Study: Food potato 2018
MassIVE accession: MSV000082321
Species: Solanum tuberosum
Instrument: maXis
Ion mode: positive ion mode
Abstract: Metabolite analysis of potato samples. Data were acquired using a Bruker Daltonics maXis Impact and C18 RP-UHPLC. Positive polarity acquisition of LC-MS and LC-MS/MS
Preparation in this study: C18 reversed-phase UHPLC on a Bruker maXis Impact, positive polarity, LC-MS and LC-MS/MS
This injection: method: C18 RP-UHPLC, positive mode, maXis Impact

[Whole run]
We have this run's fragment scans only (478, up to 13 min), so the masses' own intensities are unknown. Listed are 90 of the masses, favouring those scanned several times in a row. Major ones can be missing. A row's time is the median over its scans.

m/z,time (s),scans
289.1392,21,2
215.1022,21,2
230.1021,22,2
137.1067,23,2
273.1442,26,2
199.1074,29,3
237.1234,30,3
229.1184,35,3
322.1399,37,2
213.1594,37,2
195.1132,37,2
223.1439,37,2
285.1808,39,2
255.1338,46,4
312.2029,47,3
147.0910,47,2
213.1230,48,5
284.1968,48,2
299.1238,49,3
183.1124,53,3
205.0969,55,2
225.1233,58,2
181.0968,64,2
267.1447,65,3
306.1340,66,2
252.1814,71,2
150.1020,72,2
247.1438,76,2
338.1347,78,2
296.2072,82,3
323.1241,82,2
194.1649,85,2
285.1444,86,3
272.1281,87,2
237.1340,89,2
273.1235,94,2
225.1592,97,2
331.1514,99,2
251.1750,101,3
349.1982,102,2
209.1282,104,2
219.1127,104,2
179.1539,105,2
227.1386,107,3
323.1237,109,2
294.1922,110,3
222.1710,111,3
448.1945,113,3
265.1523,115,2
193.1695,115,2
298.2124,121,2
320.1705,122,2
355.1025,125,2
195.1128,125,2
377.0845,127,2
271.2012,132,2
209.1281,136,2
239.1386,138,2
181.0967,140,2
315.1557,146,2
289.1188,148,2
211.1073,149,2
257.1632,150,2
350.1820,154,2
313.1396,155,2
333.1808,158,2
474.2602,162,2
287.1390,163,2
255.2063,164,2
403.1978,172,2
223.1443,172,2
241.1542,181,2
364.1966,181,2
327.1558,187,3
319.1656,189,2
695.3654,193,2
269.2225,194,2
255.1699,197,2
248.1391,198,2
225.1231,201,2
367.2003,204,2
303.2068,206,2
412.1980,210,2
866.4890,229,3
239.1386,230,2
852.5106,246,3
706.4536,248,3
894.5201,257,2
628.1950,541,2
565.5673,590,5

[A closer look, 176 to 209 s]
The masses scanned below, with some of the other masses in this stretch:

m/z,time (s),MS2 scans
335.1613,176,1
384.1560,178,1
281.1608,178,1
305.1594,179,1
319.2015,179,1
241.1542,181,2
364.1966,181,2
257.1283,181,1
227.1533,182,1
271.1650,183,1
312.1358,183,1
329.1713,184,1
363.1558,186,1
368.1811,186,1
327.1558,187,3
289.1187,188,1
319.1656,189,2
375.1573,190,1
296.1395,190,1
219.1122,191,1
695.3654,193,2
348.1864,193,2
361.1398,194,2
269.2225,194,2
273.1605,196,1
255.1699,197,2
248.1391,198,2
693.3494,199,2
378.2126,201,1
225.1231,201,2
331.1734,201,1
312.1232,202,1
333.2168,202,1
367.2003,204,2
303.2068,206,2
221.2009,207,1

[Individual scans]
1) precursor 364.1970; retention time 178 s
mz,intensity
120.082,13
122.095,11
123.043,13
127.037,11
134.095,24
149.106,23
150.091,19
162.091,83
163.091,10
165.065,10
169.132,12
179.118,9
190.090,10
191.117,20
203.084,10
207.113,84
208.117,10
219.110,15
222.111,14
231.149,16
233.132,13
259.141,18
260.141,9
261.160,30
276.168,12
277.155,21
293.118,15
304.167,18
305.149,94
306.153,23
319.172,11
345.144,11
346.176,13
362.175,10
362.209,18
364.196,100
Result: Ion C17H26N5O4+, likely [M+H]+ of C17H25N5O4; structure open. This scan alone may not settle the call.
Annotated peaks:
  120.082 = C8H10N+
  122.095 = C8H12N+
  123.043 = C7H7O2+
  134.095 = C9H12N+
  150.091 = C9H12NO+
  162.091 = C10H12NO+
  165.065 = C8H9N2O2+ (loss of C9H17N3O2)
  169.132 = C9H17N2O+ (loss of C8H9N3O3)
  179.118 = C10H15N2O+ (loss of C7H11N3O3)
  191.117 = C11H15N2O+ (loss of C6H11N3O3)
  207.113 = C11H15N2O2+ (loss of C6H11N3O2)
  222.111 = C12H16NO3+ (loss of C5H10N4O)
  231.149 = C14H19N2O+ (loss of C3H7N3O3)
  261.160 = C15H21N2O2+ (loss of C2H5N3O2)
  277.155 = C15H21N2O3+ (loss of C2H5N3O)
  304.167 = C16H22N3O3+ (loss of CH4N2O)
  305.149 = C16H21N2O4+ (loss of CH5N3)
  364.196 = C17H26N5O4+ precursor

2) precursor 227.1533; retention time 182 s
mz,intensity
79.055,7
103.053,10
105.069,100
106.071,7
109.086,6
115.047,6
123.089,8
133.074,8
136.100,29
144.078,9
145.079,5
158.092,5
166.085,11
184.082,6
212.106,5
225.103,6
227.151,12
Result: Best ion formula, uncertain: C15H19N2+. This scan alone may not settle the call.
Annotated peaks:
  79.055 = C6H7+ (loss of C9H12N2)
  103.053 = C8H7+ (loss of C7H12N2)
  105.069 = C8H9+ (loss of C7H10N2)
  227.151 = C15H19N2+ precursor

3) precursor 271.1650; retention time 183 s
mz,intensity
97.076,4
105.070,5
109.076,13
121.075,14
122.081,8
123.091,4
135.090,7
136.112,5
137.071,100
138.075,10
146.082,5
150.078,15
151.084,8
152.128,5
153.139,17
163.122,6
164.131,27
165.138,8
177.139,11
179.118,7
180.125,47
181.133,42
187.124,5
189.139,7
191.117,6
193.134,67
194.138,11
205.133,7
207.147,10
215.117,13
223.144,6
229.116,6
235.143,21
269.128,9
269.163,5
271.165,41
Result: Mass differences fit 2 H2O to 235.143. Candidate ion formulas, none certain: C13H23N2O4+, score 0.87. If right, neutral C13H22N2O4, [M+H]+. Under C13H23N2O4+: assigned product ions: 235.143 C13H19N2O2+, 229.116 C10H17N2O4+, 223.144 C12H19N2O2+, 207.147 C12H19N2O+, 205.133 C12H17N2O+, 193.134 C11H17N2O+, 191.117 C11H15N2O+, 189.139 C12H17N2+, 187.124 C12H15N2+, 181.133 C10H17N2O+, 179.118 C10H15N2O+, 177.139 C11H17N2+, 165.138 C10H17N2+, 163.122 C10H15N2+, 153.139 C9H17N2+, 146.082 C6H12NO3+, 137.071 C7H9N2O+, 136.112 C9H14N+, 123.091 C7H11N2+, 122.081 C4H12NO3+, 121.075 C7H9N2+, 109.076 C6H9N2+, 105.070 C8H9+, 97.076 C5H9N2+.

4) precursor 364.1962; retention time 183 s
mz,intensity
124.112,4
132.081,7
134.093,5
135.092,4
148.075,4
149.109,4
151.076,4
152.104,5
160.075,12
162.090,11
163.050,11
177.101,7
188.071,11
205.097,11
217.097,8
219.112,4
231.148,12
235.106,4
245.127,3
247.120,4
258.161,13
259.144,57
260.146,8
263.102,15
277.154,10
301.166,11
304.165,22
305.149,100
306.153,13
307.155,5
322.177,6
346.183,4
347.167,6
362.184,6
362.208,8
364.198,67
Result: Ion C17H26N5O4+, likely [M+H]+ of C17H25N5O4; structure open.
Annotated peaks:
  124.112 = C8H14N+
  132.081 = C9H10N+
  134.093 = C4H12N3O2+
  148.075 = C9H10NO+
  152.104 = C4H14N3O3+
  160.075 = C10H10NO+
  162.090 = C10H12NO+
  163.050 = C8H7N2O2+
  177.101 = C10H13N2O+ (loss of C7H13N3O3)
  188.071 = C11H10NO2+ (loss of C6H16N4O2)
  205.097 = C11H13N2O2+ (loss of C6H13N3O2)
  217.097 = C12H13N2O2+ (loss of C5H13N3O2)
  219.112 = C12H15N2O2+ (loss of C5H11N3O2)
  231.148 = C14H19N2O+ (loss of C3H7N3O3)
  235.106 = C12H15N2O3+ (loss of C5H11N3O)
  258.161 = C15H20N3O+ (loss of C2H6N2O3)
  259.144 = C15H19N2O2+ (loss of C2H7N3O2)
  263.102 = C13H15N2O4+ (loss of C4H11N3)
  277.154 = C15H21N2O3+ (loss of C2H5N3O)
  301.166 = C16H21N4O2+ (loss of CH5NO2)
  304.165 = C16H22N3O3+ (loss of CH4N2O)
  305.149 = C16H21N2O4+ (loss of CH5N3)
  322.177 = C16H24N3O4+ (loss of CH2N2)
  347.167 = C17H23N4O4+ (loss of NH3)
  364.198 = C17H26N5O4+ precursor

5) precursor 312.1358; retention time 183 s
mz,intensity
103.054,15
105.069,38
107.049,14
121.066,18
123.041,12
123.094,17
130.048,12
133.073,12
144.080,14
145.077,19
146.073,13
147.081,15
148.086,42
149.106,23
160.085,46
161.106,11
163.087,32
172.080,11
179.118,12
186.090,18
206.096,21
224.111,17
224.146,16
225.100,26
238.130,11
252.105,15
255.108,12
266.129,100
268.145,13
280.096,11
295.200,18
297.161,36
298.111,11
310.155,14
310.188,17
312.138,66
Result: Mass differences fit CO2 to 268.145, CH2O2 to 266.129. Fragments with one fitting formula: 103.054 C8H7+. Candidate ion formulas, none certain: C17H18N3O3+, score 0.23; C14H22N3O3S+, score 0.10.

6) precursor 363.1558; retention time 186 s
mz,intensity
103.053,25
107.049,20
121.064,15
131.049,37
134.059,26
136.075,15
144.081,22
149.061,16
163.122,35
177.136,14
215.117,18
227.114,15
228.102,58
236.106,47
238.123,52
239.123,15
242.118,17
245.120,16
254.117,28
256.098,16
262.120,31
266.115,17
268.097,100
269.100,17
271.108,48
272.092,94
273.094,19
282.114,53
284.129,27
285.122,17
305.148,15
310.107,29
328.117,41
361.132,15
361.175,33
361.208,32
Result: Mass differences fit H2O + NH3 to 328.117, C3H9NO2 to 272.092. Fragments with one fitting formula: 144.081 C10H10N+. Candidate ion formulas, none certain: C18H23N2O6+, score 0.09.

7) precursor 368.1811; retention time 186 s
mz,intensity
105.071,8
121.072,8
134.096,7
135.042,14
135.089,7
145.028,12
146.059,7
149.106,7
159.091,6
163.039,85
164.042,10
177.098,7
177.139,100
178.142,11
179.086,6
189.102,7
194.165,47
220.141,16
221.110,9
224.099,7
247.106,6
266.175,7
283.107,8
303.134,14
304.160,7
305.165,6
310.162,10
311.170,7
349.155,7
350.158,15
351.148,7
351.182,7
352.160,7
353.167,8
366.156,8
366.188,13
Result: Best ion formula, uncertain: C17H26N3O6+. Another ion of the same compound would help confirm this.
Annotated peaks:
  105.071 = C8H9+
  134.096 = C9H12N+
  145.028 = C9H5O2+
  146.059 = C9H8NO+
  159.091 = C10H11N2+
  163.039 = C9H7O3+
  177.139 = C11H17N2+ (loss of C6H9NO6)
  179.086 = C14H11+
  189.102 = C11H13N2O+ (loss of C6H13NO5)
  194.165 = C11H20N3+ (loss of C6H6O6)
  247.106 = C13H15N2O3+ (loss of C4H11NO3)
  266.175 = C15H24NO3+ (loss of C2H2N2O3)
  283.107 = C16H15N2O3+
  303.134 = C16H19N2O4+
  310.162 = C16H24NO5+ (loss of CH2N2O)

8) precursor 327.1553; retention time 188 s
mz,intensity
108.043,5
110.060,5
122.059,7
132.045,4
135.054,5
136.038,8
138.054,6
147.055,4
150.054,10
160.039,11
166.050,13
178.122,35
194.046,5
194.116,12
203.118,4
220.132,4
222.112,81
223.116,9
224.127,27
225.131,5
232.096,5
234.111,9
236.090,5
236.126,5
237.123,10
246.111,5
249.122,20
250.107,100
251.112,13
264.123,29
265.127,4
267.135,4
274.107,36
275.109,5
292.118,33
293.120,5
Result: Ion C15H23N2O6+, likely [M+H]+ of C15H22N2O6; structure open.
Annotated peaks:
  108.043 = C6H6NO+
  110.060 = C6H8NO+
  122.059 = C7H8NO+
  135.054 = C7H7N2O+ (loss of C8H16O5)
  136.038 = C7H6NO2+ (loss of C8H17NO4)
  138.054 = C7H8NO2+ (loss of C8H15NO4)
  147.055 = C8H7N2O+ (loss of C7H16O5)
  150.054 = C8H8NO2+ (loss of C7H15NO4)
  160.039 = C9H6NO2+
  166.050 = C8H8NO3+ (loss of C7H15NO3)
  178.122 = C11H16NO+ (loss of C4H7NO5)
  194.046 = C9H8NO4+ (loss of C6H15NO2)
  194.116 = C11H16NO2+ (loss of C4H7NO4)
  203.118 = C12H15N2O+ (loss of C3H8O5)
  222.112 = C12H16NO3+ (loss of C3H7NO3)
  224.127 = C12H18NO3+ (loss of C3H5NO3)
  232.096 = C13H14NO3+
  234.111 = C13H16NO3+ (loss of C2H7NO3)
  236.090 = C12H14NO4+ (loss of C3H9NO2)
  236.126 = C13H18NO3+ (loss of C2H5NO3)
  237.123 = C12H17N2O3+ (loss of C3H6O3)
  246.111 = C14H16NO3+
  249.122 = C13H17N2O3+ (loss of C2H6O3)
  250.107 = C13H16NO4+ (loss of C2H7NO2)
  264.123 = C14H18NO4+ (loss of CH5NO2)
  274.107 = C15H16NO4+ (loss of 2 H2O + NH3)
  292.118 = C15H18NO5+ (loss of H2O + NH3)

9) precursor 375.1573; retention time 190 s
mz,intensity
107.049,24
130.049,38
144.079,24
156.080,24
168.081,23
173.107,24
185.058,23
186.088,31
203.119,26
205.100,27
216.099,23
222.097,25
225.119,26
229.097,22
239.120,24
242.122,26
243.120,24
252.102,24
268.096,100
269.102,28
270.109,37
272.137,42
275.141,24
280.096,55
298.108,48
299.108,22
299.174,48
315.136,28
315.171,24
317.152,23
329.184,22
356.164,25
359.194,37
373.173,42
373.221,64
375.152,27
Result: Mass differences fit C2H4O2 to 315.136, C6H10O4 to 229.097. Fragments with one fitting formula: 156.080 C11H10N+.

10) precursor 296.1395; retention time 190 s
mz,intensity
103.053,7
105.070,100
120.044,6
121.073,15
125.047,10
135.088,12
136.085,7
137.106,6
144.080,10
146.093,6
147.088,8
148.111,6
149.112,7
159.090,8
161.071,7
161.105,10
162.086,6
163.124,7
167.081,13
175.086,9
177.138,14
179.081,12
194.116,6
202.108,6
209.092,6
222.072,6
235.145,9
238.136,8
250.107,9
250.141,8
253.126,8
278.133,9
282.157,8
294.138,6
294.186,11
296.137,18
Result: Best ion formula, uncertain: C17H18N3O2+.
Annotated peaks:
  103.053 = C8H7+ (loss of C9H11N3O2)
  105.070 = C8H9+ (loss of C9H9N3O2)
  120.044 = C7H6NO+ (loss of C10H12N2O)
  137.106 = C8H13N2+ (loss of C9H5NO2)
  144.080 = C10H10N+ (loss of C7H8N2O2)
  146.093 = C5H12N3O2+ (loss of C12H6)
  148.111 = C10H14N+ (loss of C7H4N2O2)
  159.090 = C10H11N2+ (loss of C7H7NO2)
  161.071 = C9H9N2O+ (loss of C8H9NO)
  167.081 = C8H11N2O2+ (loss of C9H7N)
  175.086 = C10H11N2O+ (loss of C7H7NO)
  179.081 = C9H11N2O2+ (loss of C8H7N)
  296.137 = C17H18N3O2+ precursor

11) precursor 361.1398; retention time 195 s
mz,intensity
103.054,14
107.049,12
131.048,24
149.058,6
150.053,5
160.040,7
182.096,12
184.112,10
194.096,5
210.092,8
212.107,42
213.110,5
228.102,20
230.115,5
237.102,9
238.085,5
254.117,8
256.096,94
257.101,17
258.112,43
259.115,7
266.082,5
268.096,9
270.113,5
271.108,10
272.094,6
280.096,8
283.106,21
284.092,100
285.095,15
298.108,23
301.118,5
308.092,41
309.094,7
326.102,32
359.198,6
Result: Ion C18H21N2O6+, likely [M+H]+ of C18H20N2O6; structure open.
Annotated peaks:
  103.054 = C8H7+
  107.049 = C7H7O+
  131.048 = C9H7O+
  149.058 = C9H9O2+
  150.053 = C8H8NO2+
  160.040 = C9H6NO2+
  182.096 = C13H12N+ (loss of C5H9NO6)
  184.112 = C13H14N+ (loss of C5H7NO6)
  194.096 = C14H12N+ (loss of C4H9NO6)
  210.092 = C14H12NO+ (loss of C4H9NO5)
  212.107 = C14H14NO+ (loss of C4H7NO5)
  228.102 = C14H14NO2+ (loss of C4H7NO4)
  230.115 = C14H16NO2+ (loss of C4H5NO4)
  237.102 = C15H13N2O+ (loss of C3H8O5)
  238.085 = C15H12NO2+ (loss of C3H9NO4)
  254.117 = C16H16NO2+ (loss of C2H5NO4)
  256.096 = C15H14NO3+ (loss of C3H7NO3)
  258.112 = C15H16NO3+ (loss of C3H5NO3)
  266.082 = C16H12NO3+
  268.096 = C16H14NO3+ (loss of C2H7NO3)
  270.113 = C16H16NO3+ (loss of C2H5NO3)
  271.108 = C15H15N2O3+ (loss of C3H6O3)
  280.096 = C17H14NO3+
  283.106 = C16H15N2O3+ (loss of C2H6O3)
  284.092 = C16H14NO4+ (loss of C2H7NO2)
  298.108 = C17H16NO4+ (loss of CH5NO2)
  301.118 = C16H17N2O4+ (loss of C2H4O2)
  308.092 = C18H14NO4+ (loss of 2 H2O + NH3)
  326.102 = C18H16NO5+ (loss of H2O + NH3)

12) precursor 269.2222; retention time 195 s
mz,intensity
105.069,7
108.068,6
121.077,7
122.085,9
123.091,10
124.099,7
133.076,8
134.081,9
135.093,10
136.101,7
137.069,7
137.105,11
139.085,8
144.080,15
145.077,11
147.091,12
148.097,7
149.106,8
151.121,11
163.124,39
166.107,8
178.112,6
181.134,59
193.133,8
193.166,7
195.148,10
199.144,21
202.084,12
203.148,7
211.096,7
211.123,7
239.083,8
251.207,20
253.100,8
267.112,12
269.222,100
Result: Best ion formula, uncertain: C15H29N2O2+. This scan alone may not settle the call.

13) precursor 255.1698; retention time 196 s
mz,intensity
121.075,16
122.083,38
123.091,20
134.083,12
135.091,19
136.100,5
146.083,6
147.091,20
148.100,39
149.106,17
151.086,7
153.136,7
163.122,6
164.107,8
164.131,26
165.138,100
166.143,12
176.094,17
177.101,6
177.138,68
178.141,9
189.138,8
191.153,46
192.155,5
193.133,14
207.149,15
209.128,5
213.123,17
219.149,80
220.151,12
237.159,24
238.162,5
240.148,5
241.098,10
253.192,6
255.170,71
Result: Ion C13H23N2O3+, likely [M+H]+ of C13H22N2O3; structure open.
Annotated peaks:
  121.075 = C7H9N2+ (loss of C6H14O3)
  123.091 = C7H11N2+ (loss of C6H12O3)
  151.086 = C8H11N2O+ (loss of C5H12O2)
  163.122 = C10H15N2+ (loss of C3H8O3)
  164.107 = C10H14NO+ (loss of C3H9NO2)
  165.138 = C10H17N2+ (loss of C3H6O3)
  177.101 = C10H13N2O+
  177.138 = C11H17N2+ (loss of C2H6O3)
  189.138 = C12H17N2+
  191.153 = C12H19N2+ (loss of CH2O2 + H2O)
  193.133 = C11H17N2O+ (loss of C2H6O2)
  207.149 = C12H19N2O+ (loss of CH4O2)
  209.128 = C11H17N2O2+ (loss of C2H6O)
  213.123 = C10H17N2O3+ (loss of C3H6)
  219.149 = C13H19N2O+ (loss of 2 H2O)
  237.159 = C13H21N2O2+ (loss of H2O)
  255.170 = C13H23N2O3+ precursor

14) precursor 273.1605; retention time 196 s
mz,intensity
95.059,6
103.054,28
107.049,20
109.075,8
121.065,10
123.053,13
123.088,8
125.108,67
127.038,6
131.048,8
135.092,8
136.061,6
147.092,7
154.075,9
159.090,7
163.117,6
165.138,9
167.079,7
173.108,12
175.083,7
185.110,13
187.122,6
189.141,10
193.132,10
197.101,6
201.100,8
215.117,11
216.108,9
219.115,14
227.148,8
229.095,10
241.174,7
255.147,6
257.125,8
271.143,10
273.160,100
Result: Fragments with one fitting formula: 125.108 C7H13N2+. Candidate ion formulas, none certain: C16H21N2O2+, score 0.37; C13H25N2O2S+, score 0.12.

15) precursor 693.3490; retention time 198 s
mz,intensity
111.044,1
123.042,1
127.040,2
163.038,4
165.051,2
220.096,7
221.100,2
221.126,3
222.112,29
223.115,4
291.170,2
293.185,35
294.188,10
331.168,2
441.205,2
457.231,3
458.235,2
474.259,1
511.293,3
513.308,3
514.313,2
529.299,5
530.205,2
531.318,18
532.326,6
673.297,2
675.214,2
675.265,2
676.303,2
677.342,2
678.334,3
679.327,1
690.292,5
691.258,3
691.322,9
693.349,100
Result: [M+H]+ of C37H48N4O9, probably O=C(C=Cc1ccc(O)c(O)c1)NCCCN(CCCCNCCCNC(=O)CCc1ccc(O)c(O)c1)C(=O)CCc1ccc(O)c(O)c1. Class: Phenols.
Chance of each structure for C37H48N4O9 [M+H]+:
  O=C(C=Cc1ccc(O)c(O)c1)NCCCN(CCCCNCCCNC(=O)CCc1ccc(O)c(O)c1)C(=O)CCc1ccc(O)c(O)c1, p=0.71
  not listed, p=0.29
Annotated peaks:
  111.044 = C6H7O2+ (*c1ccc(O)c(O)c1)
  127.040 = C6H7O3+
  163.038 = C9H7O3+ caffeoyl acylium
  165.051 = C4H9N2O5+
  220.096 = C12H14NO3+
  221.126 = C12H17N2O2+
  222.112 = C12H16NO3+
  291.170 = C16H23N2O3+
  293.185 = C16H25N2O3+ (*CCCCNCCCNC(=O)CCc1ccc(O)c(O)c1)
  693.349 = C37H49N4O9+ precursor

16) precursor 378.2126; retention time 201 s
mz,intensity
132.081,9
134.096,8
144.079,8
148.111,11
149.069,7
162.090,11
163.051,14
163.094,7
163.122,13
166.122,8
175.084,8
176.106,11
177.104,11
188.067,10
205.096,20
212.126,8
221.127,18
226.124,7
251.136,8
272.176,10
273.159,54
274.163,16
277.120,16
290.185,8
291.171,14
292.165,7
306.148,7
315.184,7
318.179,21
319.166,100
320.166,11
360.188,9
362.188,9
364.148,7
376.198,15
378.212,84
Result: Best ion formula, uncertain: C18H28N5O4+. This scan alone may not settle the call.
Annotated peaks:
  132.081 = C9H10N+
  134.096 = C9H12N+
  144.079 = C10H10N+
  148.111 = C10H14N+
  162.090 = C10H12NO+
  163.051 = C8H7N2O2+
  163.122 = C10H15N2+
  166.122 = C10H16NO+
  176.106 = C11H14NO+
  188.067 = C6H10N3O4+ (loss of C12H18N2)
  205.096 = C11H13N2O2+ (loss of C7H15N3O2)
  221.127 = C12H17N2O2+ (loss of C6H11N3O2)
  226.124 = C15H16NO+ (loss of C3H12N4O3)
  272.176 = C16H22N3O+ (loss of C2H6N2O3)
  273.159 = C16H21N2O2+ (loss of C2H7N3O2)
  290.185 = C16H24N3O2+ (loss of C2H4N2O2)
  291.171 = C16H23N2O3+ (loss of C2H5N3O)
  292.165 = C15H22N3O3+ (loss of C3H6N2O)
  315.184 = C17H23N4O2+ (loss of CH5NO2)
  318.179 = C17H24N3O3+ (loss of CH4N2O)
  319.166 = C17H23N2O4+ (loss of CH5N3)
  378.212 = C18H28N5O4+ precursor

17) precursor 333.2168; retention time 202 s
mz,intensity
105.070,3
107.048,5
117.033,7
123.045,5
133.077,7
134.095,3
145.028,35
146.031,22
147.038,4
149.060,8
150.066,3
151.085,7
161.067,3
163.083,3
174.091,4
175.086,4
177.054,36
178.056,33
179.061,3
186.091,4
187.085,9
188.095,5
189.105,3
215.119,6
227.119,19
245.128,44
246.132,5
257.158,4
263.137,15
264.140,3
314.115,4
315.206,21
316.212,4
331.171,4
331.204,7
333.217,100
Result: Ion C19H29N2O3+, likely [M+H]+ of C19H28N2O3; structure open. This scan alone may not settle the call.
Annotated peaks:
  105.070 = C8H9+
  107.048 = C7H7O+
  117.033 = C8H5O+
  123.045 = C7H7O2+
  134.095 = C9H12N+ (loss of C10H17NO3)
  145.028 = C9H5O2+ (loss of C10H24N2O)
  149.060 = C9H9O2+ (loss of C10H20N2O)
  151.085 = C8H11N2O+ (loss of C11H18O2)
  174.091 = C11H12NO+ (loss of C8H17NO2)
  175.086 = C10H11N2O+ (loss of C9H18O2)
  177.054 = C10H9O3+ (loss of C9H20N2)
  186.091 = C12H12NO+ (loss of C7H17NO2)
  187.085 = C11H11N2O+ (loss of C8H18O2)
  215.119 = C13H15N2O+ (loss of C6H14O2)
  245.128 = C14H17N2O2+ (loss of C5H12O)
  263.137 = C14H19N2O3+ (loss of C5H10)
  315.206 = C19H27N2O2+ (loss of H2O)
  333.217 = C19H29N2O3+ precursor

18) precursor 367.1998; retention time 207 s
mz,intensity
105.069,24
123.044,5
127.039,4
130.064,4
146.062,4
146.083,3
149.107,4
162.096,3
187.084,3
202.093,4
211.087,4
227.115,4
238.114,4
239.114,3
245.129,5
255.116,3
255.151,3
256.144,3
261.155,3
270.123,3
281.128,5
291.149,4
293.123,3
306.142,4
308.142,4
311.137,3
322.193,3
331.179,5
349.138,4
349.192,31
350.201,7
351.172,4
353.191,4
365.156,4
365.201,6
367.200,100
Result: Best ion formula, uncertain: C22H27N2O3+.
Annotated peaks:
  105.069 = C8H9+
  123.044 = C7H7O2+
  127.039 = C6H7O3+
  130.064 = C9H8N+
  187.084 = C11H11N2O+ (loss of C11H16O2)
  211.087 = C13H11N2O+ (loss of C9H16O2)
  227.115 = C14H15N2O+ (loss of C8H12O2)
  245.129 = C14H17N2O2+ (loss of C8H10O)
  255.116 = C20H15+
  281.128 = C17H17N2O2+ (loss of C5H10O)
  291.149 = C19H19N2O+ (loss of C3H8O2)
  311.137 = C18H19N2O3+ (loss of C4H8)
  331.179 = C22H23N2O+ (loss of 2 H2O)
  349.192 = C22H25N2O2+ (loss of H2O)
  351.172 = C21H23N2O3+ (loss of CH4)
  367.200 = C22H27N2O3+ precursor

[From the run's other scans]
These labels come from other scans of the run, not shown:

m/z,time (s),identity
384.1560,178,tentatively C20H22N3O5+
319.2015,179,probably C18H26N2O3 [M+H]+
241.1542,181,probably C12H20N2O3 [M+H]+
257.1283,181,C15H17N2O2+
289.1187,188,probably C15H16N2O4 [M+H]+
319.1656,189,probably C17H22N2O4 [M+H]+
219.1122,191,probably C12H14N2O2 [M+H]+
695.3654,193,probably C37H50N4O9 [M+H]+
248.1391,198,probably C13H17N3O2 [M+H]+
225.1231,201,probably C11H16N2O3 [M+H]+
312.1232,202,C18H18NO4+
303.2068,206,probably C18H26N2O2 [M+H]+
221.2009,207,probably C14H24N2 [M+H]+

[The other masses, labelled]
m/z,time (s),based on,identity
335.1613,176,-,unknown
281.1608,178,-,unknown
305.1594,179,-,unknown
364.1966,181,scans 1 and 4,probably C17H25N5O4 [M+H]+
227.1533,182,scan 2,tentatively C15H19N2+
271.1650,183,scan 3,unknown
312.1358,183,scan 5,unknown
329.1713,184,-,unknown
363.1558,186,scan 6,unknown
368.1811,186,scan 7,tentatively C17H26N3O6+
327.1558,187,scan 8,probably C15H22N2O6 [M+H]+
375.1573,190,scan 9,unknown
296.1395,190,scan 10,tentatively C17H18N3O2+
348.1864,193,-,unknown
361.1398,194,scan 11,probably C18H20N2O6 [M+H]+
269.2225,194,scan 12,tentatively C15H29N2O2+
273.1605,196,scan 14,unknown
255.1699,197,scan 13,probably C13H22N2O3 [M+H]+
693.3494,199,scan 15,"likely O=C(C=Cc1ccc(O)c(O)c1)NCCCN(CCCCNCCCNC(=O)CCc1ccc(O)c(O)c1)C(=O)CCc1ccc(O)c(O)c1, C37H48N4O9 [M+H]+"
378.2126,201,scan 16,tentatively C18H28N5O4+
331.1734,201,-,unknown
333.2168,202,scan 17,probably C19H28N2O3 [M+H]+
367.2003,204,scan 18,tentatively C22H27N2O3+